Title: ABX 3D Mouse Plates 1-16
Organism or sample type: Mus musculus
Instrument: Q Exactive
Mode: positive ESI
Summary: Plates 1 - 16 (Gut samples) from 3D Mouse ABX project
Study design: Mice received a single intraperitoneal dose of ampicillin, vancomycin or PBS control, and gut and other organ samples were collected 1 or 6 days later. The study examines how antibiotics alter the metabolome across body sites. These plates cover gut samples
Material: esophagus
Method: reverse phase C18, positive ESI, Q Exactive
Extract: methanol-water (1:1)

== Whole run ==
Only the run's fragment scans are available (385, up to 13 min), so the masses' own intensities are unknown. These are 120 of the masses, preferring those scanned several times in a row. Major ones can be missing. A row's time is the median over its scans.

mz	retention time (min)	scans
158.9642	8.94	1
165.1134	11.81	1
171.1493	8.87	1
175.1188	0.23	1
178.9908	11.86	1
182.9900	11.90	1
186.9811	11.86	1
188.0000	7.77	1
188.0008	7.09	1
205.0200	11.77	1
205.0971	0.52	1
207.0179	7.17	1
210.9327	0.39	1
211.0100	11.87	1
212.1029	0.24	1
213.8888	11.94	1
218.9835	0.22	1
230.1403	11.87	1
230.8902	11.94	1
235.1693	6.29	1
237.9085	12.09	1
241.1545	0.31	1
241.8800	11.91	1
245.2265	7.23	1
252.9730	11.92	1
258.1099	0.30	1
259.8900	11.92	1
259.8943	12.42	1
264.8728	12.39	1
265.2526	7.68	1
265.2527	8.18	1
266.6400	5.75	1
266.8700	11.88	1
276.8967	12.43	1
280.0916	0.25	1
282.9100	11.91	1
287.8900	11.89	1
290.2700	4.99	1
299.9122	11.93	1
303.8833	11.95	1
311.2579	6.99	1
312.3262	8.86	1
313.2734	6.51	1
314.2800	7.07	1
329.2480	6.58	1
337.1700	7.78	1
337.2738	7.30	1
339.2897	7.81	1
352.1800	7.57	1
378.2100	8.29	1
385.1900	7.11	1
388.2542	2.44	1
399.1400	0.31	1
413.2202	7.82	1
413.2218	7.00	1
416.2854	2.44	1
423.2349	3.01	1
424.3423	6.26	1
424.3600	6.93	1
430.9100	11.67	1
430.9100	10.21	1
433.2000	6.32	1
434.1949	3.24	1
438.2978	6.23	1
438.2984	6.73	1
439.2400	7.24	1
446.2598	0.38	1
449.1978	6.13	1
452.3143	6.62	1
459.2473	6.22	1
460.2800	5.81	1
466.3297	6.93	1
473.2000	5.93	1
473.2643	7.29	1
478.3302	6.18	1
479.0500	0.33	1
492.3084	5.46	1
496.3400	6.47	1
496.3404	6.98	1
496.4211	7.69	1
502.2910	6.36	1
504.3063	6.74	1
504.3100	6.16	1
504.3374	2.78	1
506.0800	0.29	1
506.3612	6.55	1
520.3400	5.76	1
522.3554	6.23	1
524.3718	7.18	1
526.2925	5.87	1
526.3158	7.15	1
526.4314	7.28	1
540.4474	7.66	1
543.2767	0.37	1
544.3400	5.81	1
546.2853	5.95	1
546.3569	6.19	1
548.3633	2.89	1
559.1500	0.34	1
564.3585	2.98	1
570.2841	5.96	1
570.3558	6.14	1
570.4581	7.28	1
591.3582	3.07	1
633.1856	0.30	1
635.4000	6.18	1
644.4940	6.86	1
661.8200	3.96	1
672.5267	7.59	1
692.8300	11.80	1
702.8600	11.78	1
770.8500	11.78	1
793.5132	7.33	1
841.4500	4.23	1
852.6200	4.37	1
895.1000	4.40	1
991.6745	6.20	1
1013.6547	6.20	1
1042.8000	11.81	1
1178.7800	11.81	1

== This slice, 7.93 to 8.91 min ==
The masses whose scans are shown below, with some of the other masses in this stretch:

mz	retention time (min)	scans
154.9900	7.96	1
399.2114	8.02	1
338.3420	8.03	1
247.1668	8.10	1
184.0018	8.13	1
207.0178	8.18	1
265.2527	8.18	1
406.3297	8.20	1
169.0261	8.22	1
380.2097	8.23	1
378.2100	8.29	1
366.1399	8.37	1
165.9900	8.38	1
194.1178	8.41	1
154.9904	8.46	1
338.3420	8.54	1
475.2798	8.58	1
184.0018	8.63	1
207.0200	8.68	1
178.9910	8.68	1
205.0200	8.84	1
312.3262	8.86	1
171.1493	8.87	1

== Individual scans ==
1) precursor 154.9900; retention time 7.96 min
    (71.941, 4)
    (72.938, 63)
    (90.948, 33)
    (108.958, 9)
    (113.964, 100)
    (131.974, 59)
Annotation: Likely inorganic or metal-containing ion. Estimated probability 0.80.

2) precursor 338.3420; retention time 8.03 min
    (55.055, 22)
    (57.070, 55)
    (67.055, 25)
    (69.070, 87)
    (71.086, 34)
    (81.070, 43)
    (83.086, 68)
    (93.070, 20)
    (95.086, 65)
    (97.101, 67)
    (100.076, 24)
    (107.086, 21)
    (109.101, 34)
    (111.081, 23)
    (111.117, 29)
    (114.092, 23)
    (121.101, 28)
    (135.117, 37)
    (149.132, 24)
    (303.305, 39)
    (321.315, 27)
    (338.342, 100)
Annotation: Likely formula C22H43NO ([M+H]+, ion C22H44NO+). Estimated probability 0.93. Likely class: Fatty Acyls.
Peak assignments:
- 55.055 C4H7+
- 57.070 C4H9+
- 67.055 C5H7+
- 69.070 C5H9+
- 71.086 C5H11+
- 81.070 C6H9+
- 83.086 C6H11+
- 93.070 C7H9+
- 95.086 C7H11+
- 97.101 C7H13+
- 100.076 C5H10NO+
- 107.086 C8H11+
- 109.101 C8H13+
- 111.081 C7H11O+
- 111.117 C8H15+
- 114.092 C6H12NO+
- 121.101 C9H13+
- 135.117 C10H15+
- 149.132 C11H17+
- 303.305 C22H39+ (H2O + NH3 lost)
- 321.315 C22H41O+ (NH3 lost)
- 338.342 C22H44NO+ precursor

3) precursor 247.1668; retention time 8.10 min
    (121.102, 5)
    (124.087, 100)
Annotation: Ion formula probably C12H19N6+. Estimated probability 0.64.
Peak assignments:
- 124.087 C6H10N3+

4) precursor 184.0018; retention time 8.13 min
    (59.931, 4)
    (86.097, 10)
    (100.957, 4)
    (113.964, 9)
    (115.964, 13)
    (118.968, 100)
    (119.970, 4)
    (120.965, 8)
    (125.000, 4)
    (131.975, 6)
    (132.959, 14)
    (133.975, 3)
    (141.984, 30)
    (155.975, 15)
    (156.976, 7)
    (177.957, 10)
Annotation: Likely inorganic or metal-containing ion. Estimated probability 0.80.

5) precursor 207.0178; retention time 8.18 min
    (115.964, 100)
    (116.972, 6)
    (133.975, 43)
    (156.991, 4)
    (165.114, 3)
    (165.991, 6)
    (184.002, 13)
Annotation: Likely inorganic or metal-containing ion. This scan alone may not settle the call. Estimated probability 0.78.

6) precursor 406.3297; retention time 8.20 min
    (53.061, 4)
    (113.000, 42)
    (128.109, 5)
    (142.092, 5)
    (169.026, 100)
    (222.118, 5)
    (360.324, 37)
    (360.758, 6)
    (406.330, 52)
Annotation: Ion formula probably C23H45NNaO3+. This scan alone may not settle the call.

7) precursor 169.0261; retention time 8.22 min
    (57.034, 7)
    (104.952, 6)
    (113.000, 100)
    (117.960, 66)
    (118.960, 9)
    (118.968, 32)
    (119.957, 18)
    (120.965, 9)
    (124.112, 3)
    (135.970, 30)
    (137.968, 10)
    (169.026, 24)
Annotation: Ion formula C4H10O5P+; adduct and structure open. This scan alone may not settle the call. Some main peaks are unassigned, so the spectrum may be mixed.

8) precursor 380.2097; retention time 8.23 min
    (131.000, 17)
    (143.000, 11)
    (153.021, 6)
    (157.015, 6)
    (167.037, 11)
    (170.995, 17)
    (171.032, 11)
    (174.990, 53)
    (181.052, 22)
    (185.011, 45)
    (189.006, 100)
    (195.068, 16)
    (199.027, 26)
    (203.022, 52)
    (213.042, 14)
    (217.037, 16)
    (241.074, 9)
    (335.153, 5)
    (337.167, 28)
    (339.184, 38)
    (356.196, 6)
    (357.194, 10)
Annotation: Likely metal adduct ion. Estimated probability 0.87.

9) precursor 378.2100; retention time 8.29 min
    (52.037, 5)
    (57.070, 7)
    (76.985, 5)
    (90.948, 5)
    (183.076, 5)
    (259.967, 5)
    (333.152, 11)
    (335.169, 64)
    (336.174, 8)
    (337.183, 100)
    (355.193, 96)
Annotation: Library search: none. No confident formula. Precursor loses C2H7N to 333.152. By mass alone: 57.070 C4H9+.

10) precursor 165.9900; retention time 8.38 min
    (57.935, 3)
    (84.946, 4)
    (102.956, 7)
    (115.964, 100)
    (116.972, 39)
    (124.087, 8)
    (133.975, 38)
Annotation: Likely inorganic or metal-containing ion. Estimated probability 0.80.

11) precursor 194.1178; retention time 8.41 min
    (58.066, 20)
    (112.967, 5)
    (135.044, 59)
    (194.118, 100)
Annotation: [M]+ of C11H16NO2; best candidate, uncertain: (4-carboxyphenyl)methyl-trimethylazanium, C[N+](C)(C)Cc1ccc(C(=O)O)cc1. Estimated probability 0.58.
Chance of each structure for C11H16NO2 [M]+:
- (4-carboxyphenyl)methyl-trimethylazanium, C[N+](C)(C)Cc1ccc(C(=O)O)cc1: 0.58
- (3-carboxyphenyl)methyl-trimethylazanium, C[N+](C)(C)Cc1cccc(C(=O)O)c1: 0.06
- not listed: 0.36
Peak assignments:
- 58.066 C3H8N+
- 135.044 C8H7O2+ (C3H9N lost)
- 194.118 C11H16NO2+ precursor

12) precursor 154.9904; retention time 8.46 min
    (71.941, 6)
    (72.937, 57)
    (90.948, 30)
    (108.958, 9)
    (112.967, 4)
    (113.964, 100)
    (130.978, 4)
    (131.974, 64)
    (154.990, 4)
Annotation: Likely inorganic or metal-containing ion. Estimated probability 0.80.

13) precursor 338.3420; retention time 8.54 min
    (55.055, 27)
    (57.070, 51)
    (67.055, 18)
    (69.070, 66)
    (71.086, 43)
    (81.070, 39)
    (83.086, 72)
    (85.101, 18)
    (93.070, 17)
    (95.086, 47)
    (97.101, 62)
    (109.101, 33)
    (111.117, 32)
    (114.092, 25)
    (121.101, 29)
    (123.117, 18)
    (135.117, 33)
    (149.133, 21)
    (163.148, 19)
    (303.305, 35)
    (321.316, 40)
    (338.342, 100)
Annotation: Likely formula C22H43NO ([M+H]+, ion C22H44NO+). Estimated probability 0.95. Likely class: Fatty Acyls.
Peak assignments:
- 55.055 C4H7+
- 57.070 C4H9+
- 67.055 C5H7+
- 69.070 C5H9+
- 71.086 C5H11+
- 81.070 C6H9+
- 83.086 C6H11+
- 85.101 C6H13+
- 93.070 C7H9+
- 95.086 C7H11+
- 97.101 C7H13+
- 109.101 C8H13+
- 111.117 C8H15+
- 114.092 C6H12NO+
- 121.101 C9H13+
- 123.117 C9H15+
- 135.117 C10H15+
- 149.133 C11H17+
- 163.148 C12H19+
- 303.305 C22H39+ (H2O + NH3 lost)
- 321.316 C22H41O+ (NH3 lost)
- 338.342 C22H44NO+ precursor

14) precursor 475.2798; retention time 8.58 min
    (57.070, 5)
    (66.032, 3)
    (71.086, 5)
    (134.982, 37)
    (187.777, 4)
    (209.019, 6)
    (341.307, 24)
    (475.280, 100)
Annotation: Tentatively CCCCCCCCCCCCCCCCCC(=O)OCC(O)COP(=O)(O)OC or a related isomer (C22H45O7P, [M+Na]+). Estimated probability 0.57. Likely class: Glycerophospholipids.
Peak assignments:
- 57.070 C4H9+
- 71.086 C5H11+
- 134.982 CH5NaO4P+
- 209.019 C4H11NaO6P+
- 341.307 C21H41O3+
- 475.280 C22H45NaO7P+ precursor

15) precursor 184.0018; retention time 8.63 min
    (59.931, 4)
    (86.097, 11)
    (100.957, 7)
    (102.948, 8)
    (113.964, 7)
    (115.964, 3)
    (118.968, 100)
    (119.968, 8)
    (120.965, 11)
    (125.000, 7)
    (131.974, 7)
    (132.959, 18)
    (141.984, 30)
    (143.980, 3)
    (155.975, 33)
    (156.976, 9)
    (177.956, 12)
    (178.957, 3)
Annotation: Likely inorganic or metal-containing ion. Estimated probability 0.80.

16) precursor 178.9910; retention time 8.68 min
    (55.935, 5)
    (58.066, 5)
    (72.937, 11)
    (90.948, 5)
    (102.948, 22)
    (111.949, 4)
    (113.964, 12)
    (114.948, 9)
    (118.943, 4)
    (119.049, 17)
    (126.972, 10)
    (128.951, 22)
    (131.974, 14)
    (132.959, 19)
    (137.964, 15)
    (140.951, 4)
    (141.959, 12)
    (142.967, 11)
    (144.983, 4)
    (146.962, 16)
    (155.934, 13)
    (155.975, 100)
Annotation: Likely inorganic or metal-containing ion. Estimated probability 0.80.

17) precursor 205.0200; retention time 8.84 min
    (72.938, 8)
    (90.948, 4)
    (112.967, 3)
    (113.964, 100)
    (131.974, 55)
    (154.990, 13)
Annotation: Likely inorganic or metal-containing ion. Estimated probability 0.80.

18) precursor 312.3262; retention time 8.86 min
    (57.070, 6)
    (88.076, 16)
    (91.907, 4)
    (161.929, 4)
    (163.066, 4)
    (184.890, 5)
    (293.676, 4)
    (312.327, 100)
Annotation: Likely formula C20H41NO ([M+H]+, ion C20H42NO+). Estimated probability 0.87.
Chance of each structure for C20H41NO [M+H]+:
- 4-hexadecylmorpholine, CCCCCCCCCCCCCCCCN1CCOCC1: 0.38
- Icosanamide, CCCCCCCCCCCCCCCCCCCC(N)=O: 0.11
- N,N-bis(2-ethylhexyl)-2-methylpropanamide, CCCCC(CC)CN(CC(CC)CCCC)C(=O)C(C)C: 0.04
- N-octadecylacetamide, CCCCCCCCCCCCCCCCCCNC(C)=O: 0.04
- not listed: 0.43
Peak assignments:
- 57.070 C4H9+
- 88.076 C4H10NO+
- 312.327 C20H42NO+ precursor

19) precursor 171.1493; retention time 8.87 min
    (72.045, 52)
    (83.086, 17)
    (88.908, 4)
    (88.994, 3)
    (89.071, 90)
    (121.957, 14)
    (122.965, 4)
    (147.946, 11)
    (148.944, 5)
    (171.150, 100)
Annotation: Likely formula C9H18N2O ([M+H]+, ion C9H19N2O+). Estimated probability 0.88.
Chance of each structure for C9H18N2O [M+H]+:
- 3-Cyclohexyl-1,1-dimethylurea, CN(C)C(=O)NC1CCCCC1: 0.27
- not listed: 0.73
Peak assignments:
- 72.045 C3H6NO+ (C6H13N lost)
- 83.086 C6H11+ (C3H8N2O lost)
- 89.071 C3H9N2O+ (C6H10 lost)
- 171.150 C9H19N2O+ precursor

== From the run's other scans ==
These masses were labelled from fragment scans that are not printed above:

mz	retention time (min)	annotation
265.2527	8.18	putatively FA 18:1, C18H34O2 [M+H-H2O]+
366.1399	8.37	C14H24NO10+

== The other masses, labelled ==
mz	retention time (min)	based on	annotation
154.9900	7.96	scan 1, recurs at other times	probably an inorganic or metal-containing ion (perhaps background, or a peak's tail)
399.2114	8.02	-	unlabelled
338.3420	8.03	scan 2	probably C22H43NO [M+H]+
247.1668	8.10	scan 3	tentatively C12H19N6+
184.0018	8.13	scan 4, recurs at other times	probably an inorganic or metal-containing ion (perhaps background, or a peak's tail)
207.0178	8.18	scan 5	probably an inorganic or metal-containing ion
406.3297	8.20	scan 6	tentatively C23H45NNaO3+
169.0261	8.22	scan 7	probably C4H10O5P+ (the spectrum may be mixed)
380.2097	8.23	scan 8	probably a metal adduct ion
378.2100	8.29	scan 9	unlabelled
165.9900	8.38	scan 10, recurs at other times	probably an inorganic or metal-containing ion (perhaps background, or a peak's tail)
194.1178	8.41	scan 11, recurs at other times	tentatively (4-carboxyphenyl)methyl-trimethylazanium, C11H16NO2 [M]+, usually a lab contaminant (perhaps background, or a peak's tail)
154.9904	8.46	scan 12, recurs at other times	probably an inorganic or metal-containing ion (perhaps background, or a peak's tail)
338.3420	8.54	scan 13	probably C22H43NO [M+H]+
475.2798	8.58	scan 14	tentatively CCCCCCCCCCCCCCCCCC(=O)OCC(O)COP(=O)(O)OC or an isomer, C22H45O7P [M+Na]+
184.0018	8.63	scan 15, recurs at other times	probably an inorganic or metal-containing ion (perhaps background, or a peak's tail)
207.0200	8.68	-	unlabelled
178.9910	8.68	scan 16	probably an inorganic or metal-containing ion
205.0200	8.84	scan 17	probably an inorganic or metal-containing ion
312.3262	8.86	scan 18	probably C20H41NO [M+H]+
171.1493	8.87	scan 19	probably C9H18N2O [M+H]+